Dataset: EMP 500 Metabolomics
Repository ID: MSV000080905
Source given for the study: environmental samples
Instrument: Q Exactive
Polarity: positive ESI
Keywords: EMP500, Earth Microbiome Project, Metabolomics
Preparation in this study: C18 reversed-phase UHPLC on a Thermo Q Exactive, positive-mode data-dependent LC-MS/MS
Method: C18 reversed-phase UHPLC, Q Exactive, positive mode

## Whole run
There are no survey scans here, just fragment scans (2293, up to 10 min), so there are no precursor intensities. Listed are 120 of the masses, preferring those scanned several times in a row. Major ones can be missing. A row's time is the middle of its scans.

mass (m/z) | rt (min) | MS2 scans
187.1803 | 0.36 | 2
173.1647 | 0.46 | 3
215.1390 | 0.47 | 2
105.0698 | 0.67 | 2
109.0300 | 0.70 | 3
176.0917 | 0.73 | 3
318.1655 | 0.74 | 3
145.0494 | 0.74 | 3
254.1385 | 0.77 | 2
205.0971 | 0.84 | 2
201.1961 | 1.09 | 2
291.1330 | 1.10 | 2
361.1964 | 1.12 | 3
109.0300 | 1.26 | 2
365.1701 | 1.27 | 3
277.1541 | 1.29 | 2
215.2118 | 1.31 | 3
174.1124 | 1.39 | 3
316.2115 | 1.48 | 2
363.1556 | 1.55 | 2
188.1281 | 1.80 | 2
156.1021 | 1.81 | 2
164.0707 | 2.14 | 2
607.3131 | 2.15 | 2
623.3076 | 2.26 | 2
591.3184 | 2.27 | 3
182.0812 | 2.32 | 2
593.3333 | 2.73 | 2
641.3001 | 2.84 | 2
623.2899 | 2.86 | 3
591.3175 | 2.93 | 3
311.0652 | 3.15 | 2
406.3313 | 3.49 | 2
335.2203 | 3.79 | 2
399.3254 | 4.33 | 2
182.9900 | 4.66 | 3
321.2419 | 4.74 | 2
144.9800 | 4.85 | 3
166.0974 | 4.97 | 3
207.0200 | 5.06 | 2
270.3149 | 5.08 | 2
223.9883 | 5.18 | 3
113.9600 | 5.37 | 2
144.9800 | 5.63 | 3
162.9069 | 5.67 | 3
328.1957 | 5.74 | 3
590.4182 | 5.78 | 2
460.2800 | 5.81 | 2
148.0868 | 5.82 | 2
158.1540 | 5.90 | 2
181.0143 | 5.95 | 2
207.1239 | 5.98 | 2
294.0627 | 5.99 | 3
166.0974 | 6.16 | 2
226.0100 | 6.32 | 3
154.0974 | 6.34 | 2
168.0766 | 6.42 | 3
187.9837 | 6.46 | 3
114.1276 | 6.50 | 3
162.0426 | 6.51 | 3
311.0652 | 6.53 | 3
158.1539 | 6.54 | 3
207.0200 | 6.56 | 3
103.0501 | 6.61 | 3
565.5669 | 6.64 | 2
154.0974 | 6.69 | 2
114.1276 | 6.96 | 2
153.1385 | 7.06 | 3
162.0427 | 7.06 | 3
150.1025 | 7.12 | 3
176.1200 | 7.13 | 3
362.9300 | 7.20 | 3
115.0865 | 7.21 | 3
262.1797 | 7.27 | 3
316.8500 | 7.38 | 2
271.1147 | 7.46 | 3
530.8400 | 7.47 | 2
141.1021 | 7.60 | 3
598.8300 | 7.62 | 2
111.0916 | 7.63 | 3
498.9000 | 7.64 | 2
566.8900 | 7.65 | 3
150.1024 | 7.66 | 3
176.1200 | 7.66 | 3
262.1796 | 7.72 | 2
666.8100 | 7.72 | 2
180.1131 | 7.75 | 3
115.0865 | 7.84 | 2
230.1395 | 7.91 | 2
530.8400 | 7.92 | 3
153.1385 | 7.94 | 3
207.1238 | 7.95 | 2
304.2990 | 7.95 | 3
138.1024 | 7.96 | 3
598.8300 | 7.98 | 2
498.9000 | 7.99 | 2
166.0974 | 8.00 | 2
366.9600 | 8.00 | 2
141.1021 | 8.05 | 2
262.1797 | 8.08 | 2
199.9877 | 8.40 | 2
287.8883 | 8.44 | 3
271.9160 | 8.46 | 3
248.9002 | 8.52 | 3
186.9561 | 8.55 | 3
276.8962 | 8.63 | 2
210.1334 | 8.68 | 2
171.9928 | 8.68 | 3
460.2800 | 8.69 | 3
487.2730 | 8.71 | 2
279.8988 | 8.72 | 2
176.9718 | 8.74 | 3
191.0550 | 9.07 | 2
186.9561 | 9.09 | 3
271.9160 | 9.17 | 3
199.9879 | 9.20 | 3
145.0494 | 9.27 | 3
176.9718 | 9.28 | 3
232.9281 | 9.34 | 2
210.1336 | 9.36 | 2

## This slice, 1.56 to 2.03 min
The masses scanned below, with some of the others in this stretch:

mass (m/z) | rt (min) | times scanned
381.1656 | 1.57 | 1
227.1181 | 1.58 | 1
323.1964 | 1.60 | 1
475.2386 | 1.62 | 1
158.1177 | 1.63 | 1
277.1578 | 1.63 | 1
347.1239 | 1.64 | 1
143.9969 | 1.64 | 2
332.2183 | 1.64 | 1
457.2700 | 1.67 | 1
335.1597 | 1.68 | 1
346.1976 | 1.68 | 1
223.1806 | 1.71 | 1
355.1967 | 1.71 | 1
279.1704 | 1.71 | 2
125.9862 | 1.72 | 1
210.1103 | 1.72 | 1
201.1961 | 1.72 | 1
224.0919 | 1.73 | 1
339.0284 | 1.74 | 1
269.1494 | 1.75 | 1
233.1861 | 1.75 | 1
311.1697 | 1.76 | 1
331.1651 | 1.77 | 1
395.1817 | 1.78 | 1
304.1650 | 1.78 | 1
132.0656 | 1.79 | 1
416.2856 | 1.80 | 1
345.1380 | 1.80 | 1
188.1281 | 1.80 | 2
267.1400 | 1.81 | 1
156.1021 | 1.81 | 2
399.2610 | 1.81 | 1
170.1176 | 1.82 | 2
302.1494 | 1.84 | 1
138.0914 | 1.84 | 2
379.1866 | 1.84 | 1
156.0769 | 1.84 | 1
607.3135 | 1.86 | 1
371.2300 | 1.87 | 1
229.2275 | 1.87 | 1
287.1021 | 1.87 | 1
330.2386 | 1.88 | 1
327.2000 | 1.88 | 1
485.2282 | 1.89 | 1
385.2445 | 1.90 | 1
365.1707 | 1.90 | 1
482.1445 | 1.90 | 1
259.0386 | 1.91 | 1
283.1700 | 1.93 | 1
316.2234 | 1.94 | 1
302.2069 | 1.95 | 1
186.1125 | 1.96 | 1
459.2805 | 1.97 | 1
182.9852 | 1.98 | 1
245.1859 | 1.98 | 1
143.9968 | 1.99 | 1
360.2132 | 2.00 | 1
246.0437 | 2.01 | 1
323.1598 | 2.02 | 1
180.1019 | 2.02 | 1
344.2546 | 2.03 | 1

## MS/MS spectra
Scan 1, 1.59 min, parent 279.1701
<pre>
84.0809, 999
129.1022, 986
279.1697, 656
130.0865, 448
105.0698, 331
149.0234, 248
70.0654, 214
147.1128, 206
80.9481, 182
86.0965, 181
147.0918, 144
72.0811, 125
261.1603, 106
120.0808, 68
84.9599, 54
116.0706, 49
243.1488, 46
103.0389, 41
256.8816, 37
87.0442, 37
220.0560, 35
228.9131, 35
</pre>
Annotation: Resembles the [M+H]+ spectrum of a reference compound (NCCCCC(NC(=O)Cc1ccccc1)C(=O)O, m/z 265.1547); the precursor differs by +CH2. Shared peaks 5, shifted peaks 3. Likely C15H22N2O3, observed as [M+H]+. Treat the relationship as a lead only.
Fragment ions: 70.0654: C4H8N+; 84.0809: C5H10N+ (loss of C10H13NO3); 105.0698: C8H9+ (loss of C7H14N2O3); 129.1022: C6H13N2O+ (loss of C9H10O2); 130.0865: C6H12NO2+ (loss of C9H11NO); 147.1128: C6H15N2O2+ (loss of C9H8O); 243.1488: C15H19N2O+ (loss of 2 H2O); 261.1603: C15H21N2O2+ (loss of H2O); 279.1697: precursor

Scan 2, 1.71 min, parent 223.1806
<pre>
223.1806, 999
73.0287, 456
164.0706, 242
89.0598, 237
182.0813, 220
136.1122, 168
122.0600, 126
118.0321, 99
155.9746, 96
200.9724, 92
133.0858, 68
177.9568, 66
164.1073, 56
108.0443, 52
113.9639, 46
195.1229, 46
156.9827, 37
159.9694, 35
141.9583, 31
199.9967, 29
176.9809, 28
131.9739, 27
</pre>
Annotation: Best ion formula, uncertain: C13H23N2O+. This spectrum alone may not be enough to confirm it.

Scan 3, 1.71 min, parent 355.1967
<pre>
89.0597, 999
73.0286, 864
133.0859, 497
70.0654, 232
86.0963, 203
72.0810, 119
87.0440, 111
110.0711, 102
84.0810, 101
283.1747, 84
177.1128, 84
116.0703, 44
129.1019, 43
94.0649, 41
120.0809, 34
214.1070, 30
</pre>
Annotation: Low-mass fragments fit 133.0859 C6H13O3+, 110.0711 C5H8N3+, 89.0597 C4H9O2+, 87.0440 C4H7O2+, 86.0963 C5H12N+, 84.0810 C5H10N+, 73.0286 C3H5O2+, 72.0810 C4H10N+, 70.0654 C4H8N+. Tentative formulas, best first: C16H27N4O5+, score 0.25. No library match.

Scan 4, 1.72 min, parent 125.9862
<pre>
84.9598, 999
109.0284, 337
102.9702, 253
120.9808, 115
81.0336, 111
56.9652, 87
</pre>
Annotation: Probably not a sample metabolite as such: calcium adduct ion, CaC3H4NO2+. (p = 0.65)

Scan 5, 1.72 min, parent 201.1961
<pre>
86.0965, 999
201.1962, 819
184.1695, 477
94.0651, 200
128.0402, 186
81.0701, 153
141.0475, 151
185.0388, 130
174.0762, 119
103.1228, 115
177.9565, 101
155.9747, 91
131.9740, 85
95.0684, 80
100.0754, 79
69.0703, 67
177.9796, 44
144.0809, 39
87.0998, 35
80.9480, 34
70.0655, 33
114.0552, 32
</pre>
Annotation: Ion C11H25N2O+, likely [M+H]+ of C11H24N2O; structure open. (p = 0.96).
Fragment ions: 69.0703: C5H9+ (loss of C6H16N2O); 81.0701: C6H9+; 86.0965: C5H12N+ (loss of C6H13NO); 94.0651: C6H8N+; 100.0754: C5H10NO+ (loss of C6H15N); 103.1228: C5H15N2+ (loss of C6H10O); 184.1695: C11H22NO+ (loss of NH3); 201.1962: precursor
Ranked candidates for C11H24N2O [M+H]+: N-(5-aminopentyl)hexanamide, CCCCCC(=O)NCCCCCN (in silico) 11%; something else 89%

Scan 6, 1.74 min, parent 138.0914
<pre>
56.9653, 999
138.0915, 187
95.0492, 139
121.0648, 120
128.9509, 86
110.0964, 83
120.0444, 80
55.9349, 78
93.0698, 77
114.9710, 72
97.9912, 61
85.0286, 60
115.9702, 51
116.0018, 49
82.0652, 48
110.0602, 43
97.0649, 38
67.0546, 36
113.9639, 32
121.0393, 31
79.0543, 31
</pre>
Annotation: The ion is C8H12NO+. This scan alone may not settle the call. Some main peaks are unassigned, so the spectrum may be mixed.

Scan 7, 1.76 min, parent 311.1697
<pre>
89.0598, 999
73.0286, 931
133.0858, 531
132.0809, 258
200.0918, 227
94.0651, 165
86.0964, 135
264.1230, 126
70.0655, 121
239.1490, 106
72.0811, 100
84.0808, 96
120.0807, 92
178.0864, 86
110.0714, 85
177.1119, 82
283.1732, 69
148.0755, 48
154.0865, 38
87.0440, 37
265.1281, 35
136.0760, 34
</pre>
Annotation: Low-mass fragments fit 133.0858 C6H13O3+, 132.0809 C9H10N+, 120.0807 C8H10N+, 110.0714 C5H8N3+, 94.0651 C6H8N+, 89.0598 C4H9O2+, 86.0964 C5H12N+, 84.0808 C5H10N+, 73.0286 C3H5O2+, 72.0811 C4H10N+, 70.0655 C4H8N+. No confident formula. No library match.

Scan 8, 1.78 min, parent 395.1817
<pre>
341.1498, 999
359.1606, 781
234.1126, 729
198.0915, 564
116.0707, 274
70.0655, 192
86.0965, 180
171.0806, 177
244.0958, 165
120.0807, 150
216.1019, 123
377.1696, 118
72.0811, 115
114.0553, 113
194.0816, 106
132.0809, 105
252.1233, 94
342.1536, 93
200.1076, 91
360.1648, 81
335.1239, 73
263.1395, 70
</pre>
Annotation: The ion is C19H27N2O7+. (p = 0.97). Likely class: Carboxylic acids and derivatives.
Fragment ions: 70.0655: C4H8N+; 72.0811: C4H10N+; 86.0965: C5H12N+; 114.0553: C5H8NO2+; 116.0707: C5H10NO2+; 120.0807: C8H10N+; 132.0809: C9H10N+; 171.0806: C12H11O+; 194.0816: C10H12NO3+; 198.0915: C13H12NO+ (loss of C6H15NO6); 200.1076: C13H14NO+ (loss of C6H13NO6); 216.1019: C13H14NO2+ (loss of C6H13NO5); 234.1126: C13H16NO3+ (loss of C6H11NO4); 244.0958: C14H14NO3+ (loss of C5H13NO4); 252.1233: C13H18NO4+ (loss of C6H9NO3); 263.1395: C14H19N2O3+ (loss of C5H8O4); 335.1239: C16H19N2O6+ (loss of C3H8O); 341.1498: C19H21N2O4+ (loss of 3 H2O); 359.1606: C19H23N2O5+ (loss of 2 H2O); 377.1696: C19H25N2O6+ (loss of H2O)

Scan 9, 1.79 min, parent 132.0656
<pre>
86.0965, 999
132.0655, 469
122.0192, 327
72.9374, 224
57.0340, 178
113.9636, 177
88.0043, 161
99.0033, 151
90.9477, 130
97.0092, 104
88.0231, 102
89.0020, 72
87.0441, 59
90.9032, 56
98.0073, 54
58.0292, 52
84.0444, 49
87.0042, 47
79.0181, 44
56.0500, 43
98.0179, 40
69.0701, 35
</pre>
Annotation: Best ion formula, uncertain: C5H10NO3+. Possibly formed in the source. Some main peaks are unassigned, so the spectrum may be mixed.

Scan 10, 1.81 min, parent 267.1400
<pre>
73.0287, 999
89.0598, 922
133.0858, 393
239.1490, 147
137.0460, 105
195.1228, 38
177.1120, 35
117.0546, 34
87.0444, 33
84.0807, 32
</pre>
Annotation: Low-mass fragments fit 89.0598 C4H9O2+, 73.0287 C3H5O2+. No confident formula. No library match.

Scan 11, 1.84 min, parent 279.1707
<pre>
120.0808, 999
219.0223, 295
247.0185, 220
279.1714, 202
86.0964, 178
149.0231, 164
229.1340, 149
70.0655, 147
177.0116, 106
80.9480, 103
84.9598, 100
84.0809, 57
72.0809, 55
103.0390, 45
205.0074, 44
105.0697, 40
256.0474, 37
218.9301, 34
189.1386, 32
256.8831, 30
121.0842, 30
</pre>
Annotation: Ion C15H23N2O3+, likely [M+H]+ of C15H22N2O3; structure open. (p = 0.82). Likely class: Carboxylic acids and derivatives.
Fragment ions: 70.0655: C4H8N+; 72.0809: C4H10N+; 84.0809: C5H10N+ (loss of C10H13NO3); 86.0964: C5H12N+ (loss of C10H11NO3); 103.0390: C4H7O3+ (loss of C11H16N2); 105.0697: C8H9+ (loss of C7H14N2O3); 120.0808: C8H10N+ (loss of C7H13NO3); 149.0231: C8H5O3+ (loss of C7H18N2); 229.1340: C14H17N2O+; 279.1714: precursor

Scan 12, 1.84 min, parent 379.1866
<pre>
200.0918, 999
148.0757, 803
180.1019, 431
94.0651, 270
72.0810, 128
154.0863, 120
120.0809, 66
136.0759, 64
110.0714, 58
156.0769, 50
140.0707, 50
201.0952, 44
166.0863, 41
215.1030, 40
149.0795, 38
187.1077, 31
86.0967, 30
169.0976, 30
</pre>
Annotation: Low-mass fragments fit 156.0769 C6H10N3O2+, 154.0863 C8H12NO2+, 136.0759 C8H10NO+, 120.0809 C8H10N+, 110.0714 C5H8N3+, 94.0651 C6H8N+, 72.0810 C4H10N+. No confident formula. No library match.

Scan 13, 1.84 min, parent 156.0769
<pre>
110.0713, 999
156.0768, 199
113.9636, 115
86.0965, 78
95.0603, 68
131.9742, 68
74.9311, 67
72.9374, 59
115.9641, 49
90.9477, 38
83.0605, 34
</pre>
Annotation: [M+H]+ of C6H9N3O2; probably histidine, NC(Cc1c[nH]cn1)C(=O)O or a near isomer. (p = 0.80). Likely class: Carboxylic acids and derivatives.
Fragment ions: 95.0603: C5H7N2+ (loss of CH3NO2); 110.0713: C5H8N3+ (loss of CH2O2); 156.0768: precursor
Ranked candidates for C6H9N3O2 [M+H]+: histidine, NC(Cc1c[nH]cn1)C(=O)O 44%; something else 56%

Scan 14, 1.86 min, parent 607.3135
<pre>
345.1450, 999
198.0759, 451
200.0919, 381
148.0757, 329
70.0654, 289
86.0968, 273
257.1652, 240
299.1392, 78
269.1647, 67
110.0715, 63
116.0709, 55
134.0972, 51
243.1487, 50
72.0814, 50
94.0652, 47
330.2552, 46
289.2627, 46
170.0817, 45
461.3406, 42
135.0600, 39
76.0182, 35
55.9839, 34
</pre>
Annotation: Low-mass fragments fit 134.0972 C9H12N+, 116.0709 C5H10NO2+, 86.0968 C5H12N+, 72.0814 C4H10N+, 70.0654 C4H8N+. No confident formula. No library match.

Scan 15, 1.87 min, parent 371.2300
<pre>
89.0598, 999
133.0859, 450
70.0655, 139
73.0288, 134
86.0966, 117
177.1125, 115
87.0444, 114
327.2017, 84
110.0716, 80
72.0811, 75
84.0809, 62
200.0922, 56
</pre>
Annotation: Low-mass fragments fit 133.0859 C6H13O3+, 89.0598 C4H9O2+, 87.0444 C4H7O2+, 86.0966 C5H12N+, 84.0809 C5H10N+, 73.0288 C3H5O2+, 72.0811 C4H10N+, 70.0655 C4H8N+. No confident formula. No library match.

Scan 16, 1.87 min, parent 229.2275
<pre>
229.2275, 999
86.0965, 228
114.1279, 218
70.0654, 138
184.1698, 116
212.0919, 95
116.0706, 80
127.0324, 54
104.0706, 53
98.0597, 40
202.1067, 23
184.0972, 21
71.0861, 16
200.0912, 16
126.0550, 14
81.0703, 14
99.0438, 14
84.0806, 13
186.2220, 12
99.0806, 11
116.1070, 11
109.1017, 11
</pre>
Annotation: Ion C13H29N2O+, likely [M+H]+ of C13H28N2O; structure open. (p = 0.92).
Fragment ions: 70.0654: C4H8N+ (loss of C9H21NO); 71.0861: C5H11+ (loss of C8H18N2O); 81.0703: C6H9+; 84.0806: C5H10N+ (loss of C8H19NO); 86.0965: C5H12N+ (loss of C8H17NO); 98.0597: C5H8NO+; 99.0806: C6H11O+ (loss of C7H18N2); 109.1017: C8H13+; 114.1279: C7H16N+ (loss of C6H13NO); 116.1070: C6H14NO+ (loss of C7H15N); 184.1698: C11H22NO+ (loss of C2H7N); 186.2220: C12H28N+ (loss of HNCO); 229.2275: precursor

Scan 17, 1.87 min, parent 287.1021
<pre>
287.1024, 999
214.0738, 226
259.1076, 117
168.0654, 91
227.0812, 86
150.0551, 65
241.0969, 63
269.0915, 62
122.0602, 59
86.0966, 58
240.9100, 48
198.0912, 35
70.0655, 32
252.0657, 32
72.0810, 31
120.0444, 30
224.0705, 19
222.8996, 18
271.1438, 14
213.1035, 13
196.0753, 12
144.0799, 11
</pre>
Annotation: Ion C15H15N2O4+, likely [M+H]+ of C15H14N2O4; structure open. (p = 0.70).
Fragment ions: 70.0655: C4H8N+; 120.0444: C7H6NO+ (loss of C8H9NO3); 122.0602: C7H8NO+ (loss of C8H7NO3); 144.0799: C10H10N+ (loss of C5H5NO4); 150.0551: C8H8NO2+ (loss of C7H7NO2); 168.0654: C8H10NO3+ (loss of C7H5NO); 196.0753: C13H10NO+ (loss of C2H5NO3); 198.0912: C13H12NO+ (loss of C2H3NO3); 214.0738: C12H10N2O2+•; 224.0705: C14H10NO2+ (loss of CH5NO2); 227.0812: C13H11N2O2+ (loss of C2H4O2); 241.0969: C14H13N2O2+ (loss of CH2O2); 252.0657: C15H10NO3+ (loss of H2O + NH3); 259.1076: C14H15N2O3+ (loss of CO); 269.0915: C15H13N2O3+ (loss of H2O); 287.1024: precursor

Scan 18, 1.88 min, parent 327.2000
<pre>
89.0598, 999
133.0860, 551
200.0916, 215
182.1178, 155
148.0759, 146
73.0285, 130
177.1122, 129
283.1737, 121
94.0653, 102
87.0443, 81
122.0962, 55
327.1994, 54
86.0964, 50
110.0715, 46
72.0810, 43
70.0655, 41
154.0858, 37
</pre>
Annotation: [M+H]+ of C14H30O8; best candidate, uncertain: heptaethylene glycol, OCCOCCOCCOCCOCCOCCOCCO. This scan alone may not settle the call. (p = 0.52).
Fragment ions: 73.0285: C3H5O2+; 87.0443: C4H7O2+; 89.0598: C4H9O2+; 133.0860: C6H13O3+ (loss of C8H18O5); 177.1122: C8H17O4+ (loss of C6H14O4); 327.1994: precursor
Ranked candidates for C14H30O8 [M+H]+: heptaethylene glycol, OCCOCCOCCOCCOCCOCCOCCO 52%; something else 48%

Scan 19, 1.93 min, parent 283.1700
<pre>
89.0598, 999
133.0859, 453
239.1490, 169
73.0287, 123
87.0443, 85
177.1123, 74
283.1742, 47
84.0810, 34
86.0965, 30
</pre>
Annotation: Low-mass fragments fit 133.0859 C6H13O3+, 89.0598 C4H9O2+, 87.0443 C4H7O2+, 73.0287 C3H5O2+. No confident formula. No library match.

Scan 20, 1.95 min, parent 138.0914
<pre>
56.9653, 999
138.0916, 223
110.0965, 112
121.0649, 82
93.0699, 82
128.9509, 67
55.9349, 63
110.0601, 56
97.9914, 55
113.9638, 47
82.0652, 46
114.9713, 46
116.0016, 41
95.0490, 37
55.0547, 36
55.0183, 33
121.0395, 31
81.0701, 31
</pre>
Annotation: Best ion formula, uncertain: C8H12NO+. This scan alone may not settle the call. Some main peaks are unassigned, so the spectrum may be mixed.

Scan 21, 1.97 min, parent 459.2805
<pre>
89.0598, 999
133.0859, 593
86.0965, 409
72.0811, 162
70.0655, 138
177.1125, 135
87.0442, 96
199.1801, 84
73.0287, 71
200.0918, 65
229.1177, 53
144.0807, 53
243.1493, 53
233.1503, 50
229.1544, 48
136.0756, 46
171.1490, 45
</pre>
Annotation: Low-mass fragments fit 144.0807 C10H10N+, 133.0859 C6H13O3+, 89.0598 C4H9O2+, 87.0442 C4H7O2+, 86.0965 C5H12N+, 73.0287 C3H5O2+, 72.0811 C4H10N+, 70.0655 C4H8N+. Tentative formulas, best first: C21H39N4O7+, score 0.14. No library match.

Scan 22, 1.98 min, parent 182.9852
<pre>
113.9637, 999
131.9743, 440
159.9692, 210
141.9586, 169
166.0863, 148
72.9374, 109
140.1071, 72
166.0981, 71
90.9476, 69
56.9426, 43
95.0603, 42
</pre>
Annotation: Likely inorganic or metal-containing ion. (p = 0.80)

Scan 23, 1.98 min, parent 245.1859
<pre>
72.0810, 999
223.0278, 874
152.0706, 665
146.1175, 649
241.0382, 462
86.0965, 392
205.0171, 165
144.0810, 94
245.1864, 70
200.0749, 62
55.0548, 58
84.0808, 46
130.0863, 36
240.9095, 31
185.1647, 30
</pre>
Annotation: Ion C12H25N2O3+, likely [M+H]+ of C12H24N2O3; structure open.

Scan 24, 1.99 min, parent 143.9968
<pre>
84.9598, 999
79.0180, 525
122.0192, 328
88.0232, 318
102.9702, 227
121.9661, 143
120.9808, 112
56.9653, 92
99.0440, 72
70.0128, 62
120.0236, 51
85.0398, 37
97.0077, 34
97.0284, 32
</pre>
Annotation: Likely inorganic or metal-containing ion. This scan alone may not settle the call. (p = 0.78)

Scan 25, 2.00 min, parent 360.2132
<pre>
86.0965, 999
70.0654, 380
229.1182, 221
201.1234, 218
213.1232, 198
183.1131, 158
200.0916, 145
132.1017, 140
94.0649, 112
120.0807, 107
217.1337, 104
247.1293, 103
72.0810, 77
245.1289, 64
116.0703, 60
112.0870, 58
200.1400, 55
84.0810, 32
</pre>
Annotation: Ion C16H30N3O6+, likely [M+H]+ of C16H29N3O6; structure open. (p = 0.96).
Fragment ions: 70.0654: C4H8N+; 72.0810: C4H10N+; 86.0965: C5H12N+; 94.0649: C6H8N+; 112.0870: C5H10N3+; 116.0703: C5H10NO2+; 120.0807: C8H10N+; 132.1017: C6H14NO2+; 183.1131: C9H15N2O2+ (loss of C7H15NO4); 200.0916: C9H14NO4+ (loss of C7H16N2O2); 200.1400: C9H18N3O2+ (loss of C7H12O4); 201.1234: C9H17N2O3+ (loss of C7H13NO3); 213.1232: C10H17N2O3+ (loss of C6H13NO3); 217.1337: C13H17N2O+; 229.1182: C10H17N2O4+ (loss of C6H13NO2); 245.1289: C14H17N2O2+; 247.1293: C10H19N2O5+ (loss of C6H11NO)
Ranked candidates for C16H29N3O6 [M+H]+: Ile-Asp-Ile, CCC(C)C(N)C(=O)NC(CC(=O)O)C(=O)NC(C(=O)O)C(C)CC 13%; Leu-Asp-Ile, CCC(C)C(NC(=O)C(CC(=O)O)NC(=O)C(N)CC(C)C)C(=O)O 8%; Ile-Asp-Leu, CCC(C)C(N)C(=O)NC(CC(=O)O)C(=O)NC(CC(C)C)C(=O)O 6%; Leu-Asp-Leu, CC(C)CC(N)C(=O)NC(CC(=O)O)C(=O)NC(CC(C)C)C(=O)O 6%; something else 67%

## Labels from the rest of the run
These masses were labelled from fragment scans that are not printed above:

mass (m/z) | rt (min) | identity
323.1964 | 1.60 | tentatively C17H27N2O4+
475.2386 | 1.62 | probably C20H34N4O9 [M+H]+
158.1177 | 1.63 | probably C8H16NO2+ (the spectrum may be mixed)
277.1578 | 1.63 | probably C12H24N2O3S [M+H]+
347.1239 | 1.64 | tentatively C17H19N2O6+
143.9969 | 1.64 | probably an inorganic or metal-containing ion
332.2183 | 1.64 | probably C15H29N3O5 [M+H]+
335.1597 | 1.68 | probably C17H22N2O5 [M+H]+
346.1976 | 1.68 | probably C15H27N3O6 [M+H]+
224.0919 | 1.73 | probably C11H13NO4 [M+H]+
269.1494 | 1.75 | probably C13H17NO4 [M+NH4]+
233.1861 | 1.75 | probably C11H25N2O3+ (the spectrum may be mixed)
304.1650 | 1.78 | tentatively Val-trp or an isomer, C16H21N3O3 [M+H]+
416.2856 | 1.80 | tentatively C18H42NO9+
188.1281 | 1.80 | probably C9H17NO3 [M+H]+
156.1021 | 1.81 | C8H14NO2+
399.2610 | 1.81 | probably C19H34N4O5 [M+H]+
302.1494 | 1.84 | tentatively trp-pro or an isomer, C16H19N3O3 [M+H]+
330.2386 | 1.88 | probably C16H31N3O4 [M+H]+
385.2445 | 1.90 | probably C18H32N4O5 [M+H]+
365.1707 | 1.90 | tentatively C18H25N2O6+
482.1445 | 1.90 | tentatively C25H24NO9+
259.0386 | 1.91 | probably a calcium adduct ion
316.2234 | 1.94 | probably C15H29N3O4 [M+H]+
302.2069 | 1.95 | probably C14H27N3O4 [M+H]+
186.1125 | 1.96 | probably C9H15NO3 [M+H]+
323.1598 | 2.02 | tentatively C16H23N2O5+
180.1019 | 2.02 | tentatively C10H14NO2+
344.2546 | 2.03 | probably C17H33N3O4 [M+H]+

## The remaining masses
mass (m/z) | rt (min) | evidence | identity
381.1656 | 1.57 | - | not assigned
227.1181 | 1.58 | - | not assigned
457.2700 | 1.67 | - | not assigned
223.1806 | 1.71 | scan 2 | tentatively C13H23N2O+
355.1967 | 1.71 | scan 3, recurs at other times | not assigned (perhaps background, or a peak's tail)
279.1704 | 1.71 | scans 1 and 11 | probably C15H22N2O3 [M+H]+
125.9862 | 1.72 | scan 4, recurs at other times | probably a calcium adduct ion (perhaps background, or a peak's tail)
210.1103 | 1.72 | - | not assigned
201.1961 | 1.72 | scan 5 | probably C11H24N2O [M+H]+
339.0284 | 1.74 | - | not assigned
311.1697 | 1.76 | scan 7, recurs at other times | not assigned (perhaps background, or a peak's tail)
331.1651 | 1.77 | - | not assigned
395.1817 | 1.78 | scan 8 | C19H27N2O7+
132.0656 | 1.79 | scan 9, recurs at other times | tentatively C5H10NO3+ (the spectrum may be mixed) (perhaps background, or a peak's tail)
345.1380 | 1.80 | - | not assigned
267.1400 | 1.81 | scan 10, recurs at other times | not assigned (perhaps background, or a peak's tail)
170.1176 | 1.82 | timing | probably [M+H-H2O]+ of the molecule that gives 188.1281 (C9H17NO3)
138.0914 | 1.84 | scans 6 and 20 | probably C8H12NO+ (the spectrum may be mixed)
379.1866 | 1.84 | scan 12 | not assigned
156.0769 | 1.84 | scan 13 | likely histidine or an isomer, C6H9N3O2 [M+H]+
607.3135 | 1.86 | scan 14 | not assigned
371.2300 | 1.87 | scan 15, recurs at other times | not assigned (perhaps background, or a peak's tail)
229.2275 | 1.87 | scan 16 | probably C13H28N2O [M+H]+
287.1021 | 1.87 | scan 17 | probably C15H14N2O4 [M+H]+
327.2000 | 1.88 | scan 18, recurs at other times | tentatively heptaethylene glycol, C14H30O8 [M+H]+, usually a lab contaminant (perhaps background, or a peak's tail)
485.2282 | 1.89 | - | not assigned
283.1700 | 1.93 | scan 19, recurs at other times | not assigned (perhaps background, or a peak's tail)
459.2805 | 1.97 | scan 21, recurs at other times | not assigned (perhaps background, or a peak's tail)
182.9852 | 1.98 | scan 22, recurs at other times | probably an inorganic or metal-containing ion (perhaps background, or a peak's tail)
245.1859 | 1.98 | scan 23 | probably C12H24N2O3 [M+H]+
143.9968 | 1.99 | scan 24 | probably an inorganic or metal-containing ion
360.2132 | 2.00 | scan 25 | probably C16H29N3O6 [M+H]+
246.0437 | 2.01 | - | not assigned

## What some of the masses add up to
- At 1.80 min, 2 masses probably come from one molecule, C9H17NO3: 188.1281 [M+H]+ and 170.1176 [M+H-H2O]+.